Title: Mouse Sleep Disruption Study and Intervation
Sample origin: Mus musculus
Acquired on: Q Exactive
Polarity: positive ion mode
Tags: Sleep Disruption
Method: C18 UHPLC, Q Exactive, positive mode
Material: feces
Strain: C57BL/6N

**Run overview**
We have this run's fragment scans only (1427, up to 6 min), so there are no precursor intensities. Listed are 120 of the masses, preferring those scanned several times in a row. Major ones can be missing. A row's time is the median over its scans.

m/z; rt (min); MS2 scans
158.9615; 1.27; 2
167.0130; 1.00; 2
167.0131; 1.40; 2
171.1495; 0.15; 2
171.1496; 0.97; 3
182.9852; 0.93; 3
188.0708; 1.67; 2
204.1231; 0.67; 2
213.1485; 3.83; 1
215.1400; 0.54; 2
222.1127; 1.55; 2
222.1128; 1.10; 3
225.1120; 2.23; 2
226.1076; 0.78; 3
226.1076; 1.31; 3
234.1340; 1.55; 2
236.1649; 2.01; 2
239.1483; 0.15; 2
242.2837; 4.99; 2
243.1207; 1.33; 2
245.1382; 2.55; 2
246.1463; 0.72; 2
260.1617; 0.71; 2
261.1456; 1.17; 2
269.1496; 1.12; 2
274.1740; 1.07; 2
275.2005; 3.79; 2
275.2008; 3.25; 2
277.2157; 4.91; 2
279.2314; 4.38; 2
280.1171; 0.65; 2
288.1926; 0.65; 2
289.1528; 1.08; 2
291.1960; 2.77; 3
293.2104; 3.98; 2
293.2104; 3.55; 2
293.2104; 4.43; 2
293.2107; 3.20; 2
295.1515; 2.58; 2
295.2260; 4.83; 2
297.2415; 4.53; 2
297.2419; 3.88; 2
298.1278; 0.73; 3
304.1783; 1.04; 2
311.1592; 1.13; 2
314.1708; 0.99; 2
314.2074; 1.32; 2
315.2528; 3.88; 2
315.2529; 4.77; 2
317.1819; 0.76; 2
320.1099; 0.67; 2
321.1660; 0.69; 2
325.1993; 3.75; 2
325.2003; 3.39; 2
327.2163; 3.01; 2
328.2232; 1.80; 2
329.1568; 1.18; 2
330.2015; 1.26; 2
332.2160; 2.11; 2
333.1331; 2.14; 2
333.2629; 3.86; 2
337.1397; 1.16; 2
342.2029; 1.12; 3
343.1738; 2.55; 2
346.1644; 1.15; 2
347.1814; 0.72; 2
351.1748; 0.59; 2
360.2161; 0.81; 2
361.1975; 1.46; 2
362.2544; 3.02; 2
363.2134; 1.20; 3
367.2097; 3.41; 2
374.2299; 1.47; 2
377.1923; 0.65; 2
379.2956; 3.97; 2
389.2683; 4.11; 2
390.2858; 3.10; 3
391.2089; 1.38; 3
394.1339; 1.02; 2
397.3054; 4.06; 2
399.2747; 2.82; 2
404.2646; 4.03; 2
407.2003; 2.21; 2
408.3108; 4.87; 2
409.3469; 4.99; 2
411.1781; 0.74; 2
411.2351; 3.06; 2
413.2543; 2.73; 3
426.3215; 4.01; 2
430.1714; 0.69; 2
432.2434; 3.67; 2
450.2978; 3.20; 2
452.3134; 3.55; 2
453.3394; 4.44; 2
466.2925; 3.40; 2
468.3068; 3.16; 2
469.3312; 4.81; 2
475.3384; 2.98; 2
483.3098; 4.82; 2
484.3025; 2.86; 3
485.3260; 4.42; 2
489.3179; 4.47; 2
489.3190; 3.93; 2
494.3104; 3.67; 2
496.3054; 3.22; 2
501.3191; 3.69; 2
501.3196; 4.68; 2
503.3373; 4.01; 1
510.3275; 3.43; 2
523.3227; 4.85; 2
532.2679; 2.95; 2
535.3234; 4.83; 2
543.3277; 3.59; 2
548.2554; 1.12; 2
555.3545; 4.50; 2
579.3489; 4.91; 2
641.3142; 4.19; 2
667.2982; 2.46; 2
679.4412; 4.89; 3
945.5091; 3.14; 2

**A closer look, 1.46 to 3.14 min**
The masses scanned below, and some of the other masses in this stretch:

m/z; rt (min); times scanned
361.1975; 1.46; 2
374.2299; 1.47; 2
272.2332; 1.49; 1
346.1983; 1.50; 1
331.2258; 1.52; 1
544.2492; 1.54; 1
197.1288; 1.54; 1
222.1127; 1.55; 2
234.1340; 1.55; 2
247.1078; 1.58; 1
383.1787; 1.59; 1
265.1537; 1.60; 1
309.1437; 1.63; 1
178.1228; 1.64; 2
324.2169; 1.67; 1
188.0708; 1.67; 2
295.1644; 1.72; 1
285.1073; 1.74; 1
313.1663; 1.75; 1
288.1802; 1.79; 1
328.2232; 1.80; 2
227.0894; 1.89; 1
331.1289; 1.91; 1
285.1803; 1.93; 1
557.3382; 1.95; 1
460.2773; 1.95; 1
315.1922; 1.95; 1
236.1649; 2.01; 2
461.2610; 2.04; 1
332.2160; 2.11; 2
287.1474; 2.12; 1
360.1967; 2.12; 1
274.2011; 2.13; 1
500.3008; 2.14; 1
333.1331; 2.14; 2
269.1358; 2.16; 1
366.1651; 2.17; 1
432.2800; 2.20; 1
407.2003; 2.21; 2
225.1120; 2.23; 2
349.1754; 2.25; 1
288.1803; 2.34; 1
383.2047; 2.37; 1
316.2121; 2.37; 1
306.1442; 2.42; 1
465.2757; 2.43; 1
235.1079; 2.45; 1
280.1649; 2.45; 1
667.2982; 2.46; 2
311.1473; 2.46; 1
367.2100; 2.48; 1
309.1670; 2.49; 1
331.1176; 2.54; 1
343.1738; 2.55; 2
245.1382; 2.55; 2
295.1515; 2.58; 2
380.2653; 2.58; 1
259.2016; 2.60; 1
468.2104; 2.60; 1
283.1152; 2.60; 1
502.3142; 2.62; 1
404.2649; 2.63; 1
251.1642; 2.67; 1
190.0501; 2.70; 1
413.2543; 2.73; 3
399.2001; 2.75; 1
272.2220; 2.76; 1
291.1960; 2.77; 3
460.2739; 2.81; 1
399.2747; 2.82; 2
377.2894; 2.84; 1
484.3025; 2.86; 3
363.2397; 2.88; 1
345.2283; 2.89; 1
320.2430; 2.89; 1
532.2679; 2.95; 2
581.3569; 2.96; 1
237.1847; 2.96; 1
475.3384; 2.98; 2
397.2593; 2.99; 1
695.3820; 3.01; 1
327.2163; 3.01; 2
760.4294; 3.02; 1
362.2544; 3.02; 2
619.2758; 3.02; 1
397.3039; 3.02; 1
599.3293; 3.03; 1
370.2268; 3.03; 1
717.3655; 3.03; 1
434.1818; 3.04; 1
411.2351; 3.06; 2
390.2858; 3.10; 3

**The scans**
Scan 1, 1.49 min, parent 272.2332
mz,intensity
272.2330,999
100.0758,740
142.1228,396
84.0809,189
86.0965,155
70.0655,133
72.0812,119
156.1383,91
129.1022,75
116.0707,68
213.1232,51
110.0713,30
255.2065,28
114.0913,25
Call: C14H30N3O2+; most likely C14H29N3O2 as [M+H]+. No structure assigned. Estimated probability 0.77.
Assigned peaks:
70.0655 C4H8N+
72.0812 C4H10N+
84.0809 C5H10N+ (loss of C9H20N2O2)
86.0965 C5H12N+ (loss of C9H18N2O2)
100.0758 C5H10NO+ (loss of C9H20N2O)
110.0713 C5H8N3+
116.0707 C5H10NO2+ (loss of C9H20N2)
129.1022 C6H13N2O+ (loss of C8H17NO)
142.1228 C8H16NO+ (loss of C6H14N2O)
156.1383 C9H18NO+ (loss of C5H12N2O)
272.2330 C14H30N3O2+ (precursor)

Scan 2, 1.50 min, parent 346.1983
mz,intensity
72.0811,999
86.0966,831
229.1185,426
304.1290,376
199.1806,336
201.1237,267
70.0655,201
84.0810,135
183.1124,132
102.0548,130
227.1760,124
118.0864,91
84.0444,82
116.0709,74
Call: C15H28N3O6+; most likely C15H27N3O6 as [M+H]+. No structure assigned. Estimated probability 0.97.
Assigned peaks:
70.0655 C4H8N+
72.0811 C4H10N+
84.0444 C4H6NO+
84.0810 C5H10N+
86.0966 C5H12N+
102.0548 C4H8NO2+
116.0709 C5H10NO2+
118.0864 C5H12NO2+
183.1124 C9H15N2O2+ (loss of C6H13NO4)
199.1806 C11H23N2O+ (loss of C4H5NO5)
201.1237 C9H17N2O3+ (loss of C6H11NO3)
227.1760 C12H23N2O2+ (loss of C3H5NO4)
229.1185 C10H17N2O4+ (loss of C5H11NO2)

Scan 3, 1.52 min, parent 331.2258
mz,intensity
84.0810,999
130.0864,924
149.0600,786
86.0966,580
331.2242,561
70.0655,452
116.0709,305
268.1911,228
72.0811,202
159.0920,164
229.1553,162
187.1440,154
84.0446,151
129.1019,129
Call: Fragments with one fitting formula: 130.0864 C6H12NO2+, 116.0709 C5H10NO2+, 86.0966 C5H12N+, 84.0810 C5H10N+, 84.0446 C4H6NO+, 72.0811 C4H10N+, 70.0655 C4H8N+.

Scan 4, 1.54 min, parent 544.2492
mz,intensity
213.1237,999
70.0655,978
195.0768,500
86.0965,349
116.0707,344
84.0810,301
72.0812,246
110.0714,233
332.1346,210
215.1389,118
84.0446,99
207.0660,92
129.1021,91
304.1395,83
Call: Fragments with one fitting formula: 116.0707 C5H10NO2+, 110.0714 C5H8N3+, 86.0965 C5H12N+, 84.0810 C5H10N+, 84.0446 C4H6NO+, 72.0812 C4H10N+, 70.0655 C4H8N+. Ranked ion formulas (unconfirmed): C24H38N3O11+ 0.20.

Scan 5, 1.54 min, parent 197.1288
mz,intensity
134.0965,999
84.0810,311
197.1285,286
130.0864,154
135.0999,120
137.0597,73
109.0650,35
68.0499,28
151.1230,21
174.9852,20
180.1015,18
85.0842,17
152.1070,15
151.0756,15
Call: The ion is C10H17N2O2+. Estimated probability 0.99. Likely class: Carboxylic acids and derivatives.
Assigned peaks:
84.0810 C5H10N+ (loss of C5H7NO2)
130.0864 C6H12NO2+ (loss of C4H5N)
134.0965 C9H12N+ (loss of CH5NO2)
137.0597 C8H9O2+ (loss of C2H8N2)
197.1285 C10H17N2O2+ (precursor)

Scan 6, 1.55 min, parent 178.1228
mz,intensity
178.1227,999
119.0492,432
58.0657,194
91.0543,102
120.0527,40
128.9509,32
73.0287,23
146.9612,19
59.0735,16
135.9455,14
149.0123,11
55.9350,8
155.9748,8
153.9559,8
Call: [M]+ of C11H16NO, probably trimethyl(phenacyl)azanium, C[N+](C)(C)CC(=O)c1ccccc1. A better scan would help confirm this. Estimated probability 0.72.
Ranked candidates for C11H16NO [M]+:
trimethyl(phenacyl)azanium, C[N+](C)(C)CC(=O)c1ccccc1, p=72%
something else, p=28%
Assigned peaks:
58.0657 C3H8N+ dimethyliminium
91.0543 C7H7+ (loss of C4H9NO)
119.0492 C8H7O+ from *CC(=O)c1ccccc1
178.1227 C11H16NO+ (precursor)

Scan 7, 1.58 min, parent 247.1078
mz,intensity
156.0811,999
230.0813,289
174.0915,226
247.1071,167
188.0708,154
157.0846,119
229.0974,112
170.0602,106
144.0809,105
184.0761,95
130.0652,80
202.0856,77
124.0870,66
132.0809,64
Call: The ion is C13H15N2O3+. Estimated probability 1.00.
Assigned peaks:
130.0652 C9H8N+ (loss of C4H7NO3)
132.0809 C9H10N+ (loss of C4H5NO3)
144.0809 C10H10N+ (loss of C3H5NO3)
156.0811 C11H10N+ (loss of C2H5NO3)
170.0602 C11H8NO+ (loss of C2H7NO2)
174.0915 C11H12NO+ (loss of C2H3NO2)
184.0761 C12H10NO+ (loss of CH5NO2)
188.0708 C11H10NO2+ (loss of C2H5NO)
202.0856 C12H12NO2+ (loss of CH3NO)
229.0974 C13H13N2O2+ (loss of H2O)
230.0813 C13H12NO3+ (loss of NH3)
247.1071 C13H15N2O3+ (precursor)

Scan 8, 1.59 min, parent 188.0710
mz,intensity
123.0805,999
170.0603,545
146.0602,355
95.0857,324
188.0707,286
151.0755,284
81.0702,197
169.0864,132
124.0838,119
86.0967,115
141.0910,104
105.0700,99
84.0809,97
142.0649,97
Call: The ion is C11H10NO2+. Possibly formed in the source. Much of the strong signal is not assigned to this ion.

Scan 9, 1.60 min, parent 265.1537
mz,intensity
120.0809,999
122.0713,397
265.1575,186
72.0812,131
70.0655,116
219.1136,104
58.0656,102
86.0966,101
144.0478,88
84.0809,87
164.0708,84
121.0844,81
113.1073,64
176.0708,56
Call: [M+H]+ of C14H20N2O3; probably Phenylalanylvaline, CC(C)C(NC(=O)C(N)Cc1ccccc1)C(=O)O or a near isomer. Estimated probability 0.85.
Assigned peaks:
58.0656 C3H8N+
70.0655 C4H8N+ (loss of C10H13NO3)
72.0812 C4H10N+ (loss of C10H11NO3)
84.0809 C5H10N+ (loss of C9H11NO3)
86.0966 C5H12N+ (loss of C9H9NO3)
113.1073 C6H13N2+ (loss of C8H8O3)
120.0809 C8H10N+ (loss of C6H11NO3)
164.0708 C9H10NO2+ (loss of C5H11NO)
176.0708 C10H10NO2+ (loss of C4H11NO)
219.1136 C12H15N2O2+ (loss of C2H6O)
265.1575 C14H21N2O3+ (precursor)

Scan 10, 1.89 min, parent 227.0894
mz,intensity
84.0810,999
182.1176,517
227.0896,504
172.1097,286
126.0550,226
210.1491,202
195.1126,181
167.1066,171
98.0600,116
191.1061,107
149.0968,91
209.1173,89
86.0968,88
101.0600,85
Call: Fragments with one fitting formula: 101.0600 C5H9O2+, 84.0810 C5H10N+.

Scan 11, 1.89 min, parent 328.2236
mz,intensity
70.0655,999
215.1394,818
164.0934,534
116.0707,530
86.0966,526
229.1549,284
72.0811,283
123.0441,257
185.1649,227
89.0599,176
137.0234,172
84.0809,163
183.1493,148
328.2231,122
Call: C16H30N3O4+; most likely C16H29N3O4 as [M+H]+. No structure assigned. Estimated probability 0.95.
Ranked candidates for C16H29N3O4 [M+H]+:
Ile-Pro-Val, CCC(C)C(N)C(=O)N1CCCC1C(=O)NC(C(=O)O)C(C)C, p=28%
Leu-Pro-Val, CC(C)CC(N)C(=O)N1CCCC1C(=O)NC(C(=O)O)C(C)C, p=10%
CCC(C)C(NC(=O)C1CCCN1C(=O)C(N)C(C)C)C(=O)O, p=3%
something else, p=59%
Assigned peaks:
70.0655 C4H8N+
72.0811 C4H10N+
84.0809 C5H10N+
86.0966 C5H12N+
116.0707 C5H10NO2+
123.0441 C7H7O2+
137.0234 C7H5O3+
183.1493 C10H19N2O+ (loss of C6H11NO3)
185.1649 C10H21N2O+ (loss of C6H9NO3)
215.1394 C10H19N2O3+ (loss of C6H11NO)
229.1549 C11H21N2O3+ (loss of C5H9NO)
328.2231 C16H30N3O4+ (precursor)

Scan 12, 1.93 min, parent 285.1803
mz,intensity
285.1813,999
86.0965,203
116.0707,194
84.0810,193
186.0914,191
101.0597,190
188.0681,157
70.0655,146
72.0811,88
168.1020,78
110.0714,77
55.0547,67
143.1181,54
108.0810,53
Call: Tentative composition C14H25N2O4+. Estimated probability 0.59.
Assigned peaks:
55.0547 C4H7+
70.0655 C4H8N+
72.0811 C4H10N+
84.0810 C5H10N+
86.0965 C5H12N+ (loss of C9H13NO4)
101.0597 C5H9O2+ (loss of C9H16N2O2)
108.0810 C7H10N+ (loss of C7H15NO4)
116.0707 C5H10NO2+ (loss of C9H15NO2)
143.1181 C7H15N2O+ (loss of C7H10O3)
168.1020 C9H14NO2+ (loss of C5H11NO2)
186.0914 C12H12NO+
285.1813 C14H25N2O4+ (precursor)

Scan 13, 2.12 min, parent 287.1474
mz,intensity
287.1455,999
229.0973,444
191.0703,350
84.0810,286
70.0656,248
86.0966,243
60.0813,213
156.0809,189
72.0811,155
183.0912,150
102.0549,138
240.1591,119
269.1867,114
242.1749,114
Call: Fragments with one fitting formula: 102.0549 C4H8NO2+, 86.0966 C5H12N+, 84.0810 C5H10N+, 72.0811 C4H10N+, 70.0656 C4H8N+, 60.0813 C3H10N+.

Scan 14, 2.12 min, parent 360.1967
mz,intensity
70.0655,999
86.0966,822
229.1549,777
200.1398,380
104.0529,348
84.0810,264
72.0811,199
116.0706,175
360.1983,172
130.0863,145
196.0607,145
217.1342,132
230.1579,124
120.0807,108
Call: C16H30N3O4S+; most likely C16H29N3O4S as [M+H]+. No structure assigned. A better scan would help confirm this. Estimated probability 0.80.
Ranked candidates for C16H29N3O4S [M+H]+:
Met-Pro-Leu, CSCCC(N)C(=O)N1CCCC1C(=O)NC(CC(C)C)C(=O)O, p=14%
Met-Pro-Ile, CCC(C)C(NC(=O)C1CCCN1C(=O)C(N)CCSC)C(=O)O, p=12%
something else, p=74%
Assigned peaks:
70.0655 C4H8N+
72.0811 C4H10N+
84.0810 C5H10N+
86.0966 C5H12N+
104.0529 C4H10NS+
116.0706 C5H10NO2+
120.0807 C8H10N+
130.0863 C6H12NO2+
196.0607 C9H10NO4+
200.1398 C9H18N3O2+ (loss of C7H12O2S)
217.1342 C13H17N2O+
229.1549 C11H21N2O3+ (loss of C5H9NOS)
360.1983 C16H30N3O4S+ (precursor)

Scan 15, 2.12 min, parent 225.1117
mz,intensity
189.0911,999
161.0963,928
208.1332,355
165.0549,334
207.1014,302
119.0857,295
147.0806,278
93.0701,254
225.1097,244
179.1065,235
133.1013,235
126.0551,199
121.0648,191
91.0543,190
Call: Neutral losses: H2O to 207.1014, 2 H2O to 189.0911, CH2O2 + H2O to 161.0963, C5H8O4 to 93.0701. Fragments with one fitting formula: 119.0857 C9H11+, 93.0701 C7H9+, 91.0543 C7H7+.

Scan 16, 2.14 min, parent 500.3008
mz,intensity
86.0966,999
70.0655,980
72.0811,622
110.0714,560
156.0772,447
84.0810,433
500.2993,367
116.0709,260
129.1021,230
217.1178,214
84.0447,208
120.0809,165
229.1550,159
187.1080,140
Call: Fragments with one fitting formula: 120.0809 C8H10N+, 116.0709 C5H10NO2+, 110.0714 C5H8N3+, 86.0966 C5H12N+, 84.0810 C5H10N+, 84.0447 C4H6NO+, 72.0811 C4H10N+, 70.0655 C4H8N+.

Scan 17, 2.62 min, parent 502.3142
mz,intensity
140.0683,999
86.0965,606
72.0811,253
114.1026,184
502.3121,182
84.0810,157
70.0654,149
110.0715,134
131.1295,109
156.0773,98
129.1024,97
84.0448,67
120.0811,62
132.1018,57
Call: Fragments with one fitting formula: 131.1295 C5H15N4+, 129.1024 C6H13N2O+, 120.0811 C8H10N+, 114.1026 C5H12N3+, 86.0965 C5H12N+, 84.0810 C5H10N+, 84.0448 C4H6NO+, 72.0811 C4H10N+, 70.0654 C4H8N+.

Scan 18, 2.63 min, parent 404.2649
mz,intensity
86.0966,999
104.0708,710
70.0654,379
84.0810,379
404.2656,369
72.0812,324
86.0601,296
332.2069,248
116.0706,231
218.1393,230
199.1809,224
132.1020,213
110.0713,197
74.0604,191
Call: Ranked ion formulas (unconfirmed): C20H38NO7+ 0.67. Assuming C20H38NO7+: assigned product ions: 332.2069 C16H30NO6+, 218.1393 C10H20NO4+.

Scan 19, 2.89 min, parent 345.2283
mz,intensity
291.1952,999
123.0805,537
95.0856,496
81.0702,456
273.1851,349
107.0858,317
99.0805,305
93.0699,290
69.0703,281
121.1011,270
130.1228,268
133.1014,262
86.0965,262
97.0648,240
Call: Fragments with one fitting formula: 130.1228 C7H16NO+, 123.0805 C8H11O+, 107.0858 C8H11+, 99.0805 C6H11O+, 95.0856 C7H11+, 93.0699 C7H9+, 86.0965 C5H12N+, 81.0702 C6H9+, 69.0703 C5H9+. Ranked ion formulas (unconfirmed): C19H29N4O2+ 0.40.

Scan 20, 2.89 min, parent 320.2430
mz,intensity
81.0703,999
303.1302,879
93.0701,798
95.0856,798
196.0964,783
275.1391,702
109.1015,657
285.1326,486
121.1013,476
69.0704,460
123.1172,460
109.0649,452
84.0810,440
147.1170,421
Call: Tentative composition C16H34NO5+. This spectrum alone may not be enough to confirm it. Estimated probability 0.65.
Assigned peaks:
69.0704 C5H9+
81.0703 C6H9+
93.0701 C7H9+
95.0856 C7H11+
109.0649 C7H9O+
109.1015 C8H13+
123.1172 C9H15+
147.1170 C11H15+

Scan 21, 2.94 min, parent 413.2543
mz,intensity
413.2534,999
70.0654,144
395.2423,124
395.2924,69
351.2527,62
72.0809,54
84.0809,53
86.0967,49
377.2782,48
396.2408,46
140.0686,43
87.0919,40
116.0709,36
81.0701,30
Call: Tentative composition C23H33N4O3+. This ion alone may not settle the call. Estimated probability 0.72.
Assigned peaks:
70.0654 C4H8N+
72.0809 C4H10N+
81.0701 C6H9+
84.0809 C5H10N+
86.0967 C5H12N+
87.0919 C4H11N2+
116.0709 C5H10NO2+
140.0686 C5H8N4O+•
413.2534 C23H33N4O3+ (precursor)

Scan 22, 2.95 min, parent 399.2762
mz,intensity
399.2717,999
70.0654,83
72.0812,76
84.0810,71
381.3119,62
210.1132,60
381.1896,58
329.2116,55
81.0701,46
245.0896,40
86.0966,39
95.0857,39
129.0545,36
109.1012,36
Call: Fragments with one fitting formula: 109.1012 C8H13+, 95.0857 C7H11+, 86.0966 C5H12N+, 84.0810 C5H10N+, 81.0701 C6H9+, 72.0812 C4H10N+, 70.0654 C4H8N+. Ranked ion formulas (unconfirmed): C23H35N4O2+ 0.12.

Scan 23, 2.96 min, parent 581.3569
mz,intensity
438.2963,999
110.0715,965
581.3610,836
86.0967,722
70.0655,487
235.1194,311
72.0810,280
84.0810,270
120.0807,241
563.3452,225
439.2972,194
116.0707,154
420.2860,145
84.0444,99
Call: Neutral losses: H2O to 563.3452. Fragments with one fitting formula: 120.0807 C8H10N+, 116.0707 C5H10NO2+, 86.0967 C5H12N+, 84.0810 C5H10N+, 84.0444 C4H6NO+, 72.0810 C4H10N+, 70.0655 C4H8N+.

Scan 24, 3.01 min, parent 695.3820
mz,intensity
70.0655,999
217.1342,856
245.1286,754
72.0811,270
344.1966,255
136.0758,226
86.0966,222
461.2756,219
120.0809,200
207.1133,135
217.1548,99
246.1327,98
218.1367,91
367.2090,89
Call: Fragments with one fitting formula: 136.0758 C8H10NO+, 120.0809 C8H10N+, 86.0966 C5H12N+, 72.0811 C4H10N+, 70.0655 C4H8N+.

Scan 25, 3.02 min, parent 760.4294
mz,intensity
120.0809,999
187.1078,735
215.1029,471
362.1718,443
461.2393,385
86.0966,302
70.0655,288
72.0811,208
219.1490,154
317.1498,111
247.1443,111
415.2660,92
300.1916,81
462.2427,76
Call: Fragments with one fitting formula: 120.0809 C8H10N+, 86.0966 C5H12N+, 72.0811 C4H10N+, 70.0655 C4H8N+.

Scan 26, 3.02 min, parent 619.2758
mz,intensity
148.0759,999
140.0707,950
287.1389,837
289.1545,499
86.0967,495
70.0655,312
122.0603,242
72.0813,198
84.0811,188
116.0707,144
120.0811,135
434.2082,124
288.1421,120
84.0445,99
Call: C33H39N4O8+; most likely C33H38N4O8 as [M+H]+. No structure assigned. Estimated probability 0.90.
Ranked candidates for C33H38N4O8 [M+H]+:
C=CC1=C(C)C(Cc2[nH]c(C3c4[nH]c(CC5NC(=O)C(C)=C5CCO)c(C)c4C(=O)C3C(=O)O)c(CCC(=O)O)c2C)NC1=O (in silico), p=19%
something else, p=81%
Assigned peaks:
70.0655 C4H8N+
72.0813 C4H10N+
84.0445 C4H6NO+
84.0811 C5H10N+
86.0967 C5H12N+
116.0707 C5H10NO2+
120.0811 C8H10N+
122.0603 C7H8NO+
140.0707 C7H10NO2+
148.0759 C9H10NO+
287.1389 C16H19N2O3+
289.1545 C16H21N2O3+
434.2082 C25H28N3O4+ (loss of C8H11NO4)

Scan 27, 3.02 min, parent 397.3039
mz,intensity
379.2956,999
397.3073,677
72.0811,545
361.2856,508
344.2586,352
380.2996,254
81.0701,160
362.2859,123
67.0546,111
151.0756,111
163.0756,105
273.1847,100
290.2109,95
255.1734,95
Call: C22H41N2O4+; most likely C22H40N2O4 as [M+H]+. No structure assigned. Estimated probability 0.84.
Ranked candidates for C22H40N2O4 [M+H]+:
CCCCCC(O)C=CC1C(O)CC(=O)C1CCCCC(=O)NCCCCN (in silico), p=13%
something else, p=87%
Assigned peaks:
67.0546 C5H7+
72.0811 C4H10N+
81.0701 C6H9+
151.0756 C9H11O2+
163.0756 C10H11O2+
344.2586 C22H34NO2+ (loss of 2 H2O + NH3)
361.2856 C22H37N2O2+ (loss of 2 H2O)
379.2956 C22H39N2O3+ (loss of H2O)
397.3073 C22H41N2O4+ (precursor)

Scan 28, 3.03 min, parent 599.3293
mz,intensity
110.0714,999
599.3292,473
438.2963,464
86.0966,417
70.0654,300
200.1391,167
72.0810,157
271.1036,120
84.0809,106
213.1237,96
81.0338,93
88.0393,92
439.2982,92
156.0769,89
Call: Fragments with one fitting formula: 156.0769 C6H10N3O2+, 110.0714 C5H8N3+, 88.0393 C3H6NO2+, 86.0966 C5H12N+, 84.0809 C5H10N+, 81.0338 C5H5O+, 72.0810 C4H10N+, 70.0654 C4H8N+.

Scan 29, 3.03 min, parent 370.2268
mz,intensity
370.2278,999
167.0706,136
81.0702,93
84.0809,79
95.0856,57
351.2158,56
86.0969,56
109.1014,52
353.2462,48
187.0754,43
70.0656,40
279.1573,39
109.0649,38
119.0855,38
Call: Fragments with one fitting formula: 119.0855 C9H11+, 109.1014 C8H13+, 109.0649 C7H9O+, 95.0856 C7H11+, 86.0969 C5H12N+, 84.0809 C5H10N+, 81.0702 C6H9+, 70.0656 C4H8N+.

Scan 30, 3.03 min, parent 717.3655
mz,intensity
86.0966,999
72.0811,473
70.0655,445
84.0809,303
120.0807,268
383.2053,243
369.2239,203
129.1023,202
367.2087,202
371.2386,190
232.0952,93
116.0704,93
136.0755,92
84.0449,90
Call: Ranked ion formulas (unconfirmed): C30H57N2O17+ 0.64. Assuming C30H57N2O17+: peaks explained: 383.2053 C20H31O7+, 369.2239 C15H33N2O8+, 367.2087 C15H31N2O8+, 136.0755 C8H10NO+, 129.1023 C6H13N2O+, 120.0807 C8H10N+, 116.0704 C5H10NO2+, 86.0966 C5H12N+, 84.0809 C5H10N+, 84.0449 C4H6NO+, 72.0811 C4H10N+, 70.0655 C4H8N+.

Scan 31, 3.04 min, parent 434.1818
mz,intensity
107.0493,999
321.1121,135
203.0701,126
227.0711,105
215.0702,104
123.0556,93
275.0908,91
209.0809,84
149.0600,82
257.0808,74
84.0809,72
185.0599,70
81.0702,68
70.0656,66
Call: C22H28NO8+; most likely C22H24O8 as [M+NH4]+. No structure assigned. A better scan would help confirm this. Estimated probability 0.88.
Assigned peaks:
81.0702 C6H9+
107.0493 C7H7O+
149.0600 C9H9O2+
185.0599 C12H9O2+
203.0701 C12H11O3+
209.0809 C11H13O4+
215.0702 C13H11O3+
227.0711 C14H11O3+
257.0808 C15H13O4+ (loss of C7H15NO4)
275.0908 C15H15O5+ (loss of C7H13NO3)
321.1121 C20H17O4+

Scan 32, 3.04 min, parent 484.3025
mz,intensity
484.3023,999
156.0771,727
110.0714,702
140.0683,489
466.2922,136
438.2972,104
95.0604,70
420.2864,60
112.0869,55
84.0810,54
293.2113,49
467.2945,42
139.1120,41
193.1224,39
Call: C24H42N3O7+; most likely C24H41N3O7 as [M+H]+. No structure assigned. A better scan would help confirm this. Estimated probability 0.76.
Assigned peaks:
84.0810 C5H10N+
95.0604 C5H7N2+
110.0714 C5H8N3+
112.0869 C5H10N3+
139.1120 C9H15O+
156.0771 C6H10N3O2+
193.1224 C12H17O2+
293.2113 C18H29O3+ (loss of C6H13N3O4)
420.2864 C23H38N3O4+ (loss of CH2O2 + H2O)
438.2972 C23H40N3O5+ (loss of CH2O2)
466.2922 C24H40N3O6+ (loss of H2O)
484.3023 C24H42N3O7+ (precursor)

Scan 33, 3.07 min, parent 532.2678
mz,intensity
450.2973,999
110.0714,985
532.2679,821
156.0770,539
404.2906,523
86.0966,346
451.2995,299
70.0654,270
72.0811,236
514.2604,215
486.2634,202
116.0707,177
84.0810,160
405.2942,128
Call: Neutral losses: CH2O2 to 486.2634. Fragments with one fitting formula: 116.0707 C5H10NO2+, 110.0714 C5H8N3+, 86.0966 C5H12N+, 84.0810 C5H10N+, 72.0811 C4H10N+, 70.0654 C4H8N+. Ranked ion formulas (unconfirmed): C24H42N3O8S+ 0.43.

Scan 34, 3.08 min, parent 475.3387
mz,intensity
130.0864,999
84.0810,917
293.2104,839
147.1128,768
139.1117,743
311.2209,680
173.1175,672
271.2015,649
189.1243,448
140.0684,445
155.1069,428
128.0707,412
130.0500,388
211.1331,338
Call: Fragments with one fitting formula: 173.1175 C9H17O3+, 155.1069 C9H15O2+, 147.1128 C6H15N2O2+, 130.0864 C6H12NO2+, 130.0500 C5H8NO3+, 128.0707 C6H10NO2+, 84.0810 C5H10N+.

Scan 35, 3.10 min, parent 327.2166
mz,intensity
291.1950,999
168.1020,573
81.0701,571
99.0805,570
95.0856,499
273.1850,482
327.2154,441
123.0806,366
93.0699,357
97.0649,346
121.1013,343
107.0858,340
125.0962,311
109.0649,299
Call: Neutral losses: 2 H2O to 291.1950, 3 H2O to 273.1850. Fragments with one fitting formula: 125.0962 C8H13O+, 123.0806 C8H11O+, 109.0649 C7H9O+, 107.0858 C8H11+, 99.0805 C6H11O+, 97.0649 C6H9O+, 95.0856 C7H11+, 93.0699 C7H9+, 81.0701 C6H9+.

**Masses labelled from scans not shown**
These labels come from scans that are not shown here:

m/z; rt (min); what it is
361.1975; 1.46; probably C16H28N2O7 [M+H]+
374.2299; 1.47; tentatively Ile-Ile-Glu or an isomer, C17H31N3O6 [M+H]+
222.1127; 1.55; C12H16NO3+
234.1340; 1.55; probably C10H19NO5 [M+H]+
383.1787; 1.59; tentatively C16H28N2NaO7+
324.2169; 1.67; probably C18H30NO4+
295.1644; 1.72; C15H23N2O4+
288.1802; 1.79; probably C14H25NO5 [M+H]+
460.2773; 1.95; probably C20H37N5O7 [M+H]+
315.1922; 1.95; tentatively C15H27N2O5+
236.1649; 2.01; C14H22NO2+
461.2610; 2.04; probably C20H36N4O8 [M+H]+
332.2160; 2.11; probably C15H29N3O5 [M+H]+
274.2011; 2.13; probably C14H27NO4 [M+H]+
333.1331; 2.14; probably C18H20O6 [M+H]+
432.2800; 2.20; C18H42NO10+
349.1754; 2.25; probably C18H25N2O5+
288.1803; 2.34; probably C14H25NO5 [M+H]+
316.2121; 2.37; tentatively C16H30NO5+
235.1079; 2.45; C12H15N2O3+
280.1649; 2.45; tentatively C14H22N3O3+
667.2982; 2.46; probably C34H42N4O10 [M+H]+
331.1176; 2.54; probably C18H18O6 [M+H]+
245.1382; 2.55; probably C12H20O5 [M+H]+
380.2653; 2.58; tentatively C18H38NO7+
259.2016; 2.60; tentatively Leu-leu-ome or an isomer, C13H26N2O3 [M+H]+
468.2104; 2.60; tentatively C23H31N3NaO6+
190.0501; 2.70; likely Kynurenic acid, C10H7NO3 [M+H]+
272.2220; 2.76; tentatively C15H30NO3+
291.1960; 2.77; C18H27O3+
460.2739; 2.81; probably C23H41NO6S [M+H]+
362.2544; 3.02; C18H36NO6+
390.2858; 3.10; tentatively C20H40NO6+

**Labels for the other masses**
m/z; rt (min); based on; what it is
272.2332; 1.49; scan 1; probably C14H29N3O2 [M+H]+
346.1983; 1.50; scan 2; probably C15H27N3O6 [M+H]+
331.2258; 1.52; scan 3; unknown
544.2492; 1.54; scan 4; unknown
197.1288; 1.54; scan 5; C10H17N2O2+
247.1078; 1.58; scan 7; C13H15N2O3+
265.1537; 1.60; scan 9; likely Phenylalanylvaline or an isomer, C14H20N2O3 [M+H]+
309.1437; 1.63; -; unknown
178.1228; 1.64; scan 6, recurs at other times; likely trimethyl(phenacyl)azanium, C11H16NO [M]+ (perhaps background, or a peak's tail)
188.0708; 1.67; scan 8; probably C11H10NO2+ (the spectrum may be mixed)
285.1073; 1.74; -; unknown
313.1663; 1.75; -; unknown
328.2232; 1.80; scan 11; probably C16H29N3O4 [M+H]+
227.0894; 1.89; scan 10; unknown
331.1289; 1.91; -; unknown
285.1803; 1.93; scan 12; tentatively C14H25N2O4+
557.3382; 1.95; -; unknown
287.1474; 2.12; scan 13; unknown
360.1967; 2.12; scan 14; probably C16H29N3O4S [M+H]+
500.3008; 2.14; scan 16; unknown
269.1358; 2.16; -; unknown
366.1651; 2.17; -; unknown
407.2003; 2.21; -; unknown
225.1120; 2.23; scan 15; unknown
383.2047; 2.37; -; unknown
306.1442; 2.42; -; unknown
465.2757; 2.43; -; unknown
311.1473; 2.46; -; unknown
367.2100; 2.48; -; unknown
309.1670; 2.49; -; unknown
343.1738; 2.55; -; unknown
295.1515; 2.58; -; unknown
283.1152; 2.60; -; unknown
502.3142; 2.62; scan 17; unknown
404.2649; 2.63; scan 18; unknown
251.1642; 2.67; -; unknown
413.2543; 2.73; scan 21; tentatively C23H33N4O3+
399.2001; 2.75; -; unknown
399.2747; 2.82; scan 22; unknown
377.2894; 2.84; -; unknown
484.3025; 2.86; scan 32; probably C24H41N3O7 [M+H]+
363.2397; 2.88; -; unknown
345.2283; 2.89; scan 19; unknown
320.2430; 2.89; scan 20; tentatively C16H34NO5+
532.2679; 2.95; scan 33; unknown
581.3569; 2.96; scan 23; unknown
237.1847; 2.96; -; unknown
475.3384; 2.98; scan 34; unknown
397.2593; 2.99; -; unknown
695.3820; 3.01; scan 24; unknown
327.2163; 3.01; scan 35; unknown
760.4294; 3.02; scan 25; unknown
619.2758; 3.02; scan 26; probably C33H38N4O8 [M+H]+
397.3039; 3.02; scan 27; probably C22H40N2O4 [M+H]+
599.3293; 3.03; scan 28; unknown
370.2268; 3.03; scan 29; unknown
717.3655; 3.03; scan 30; unknown
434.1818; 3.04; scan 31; probably C22H24O8 [M+NH4]+
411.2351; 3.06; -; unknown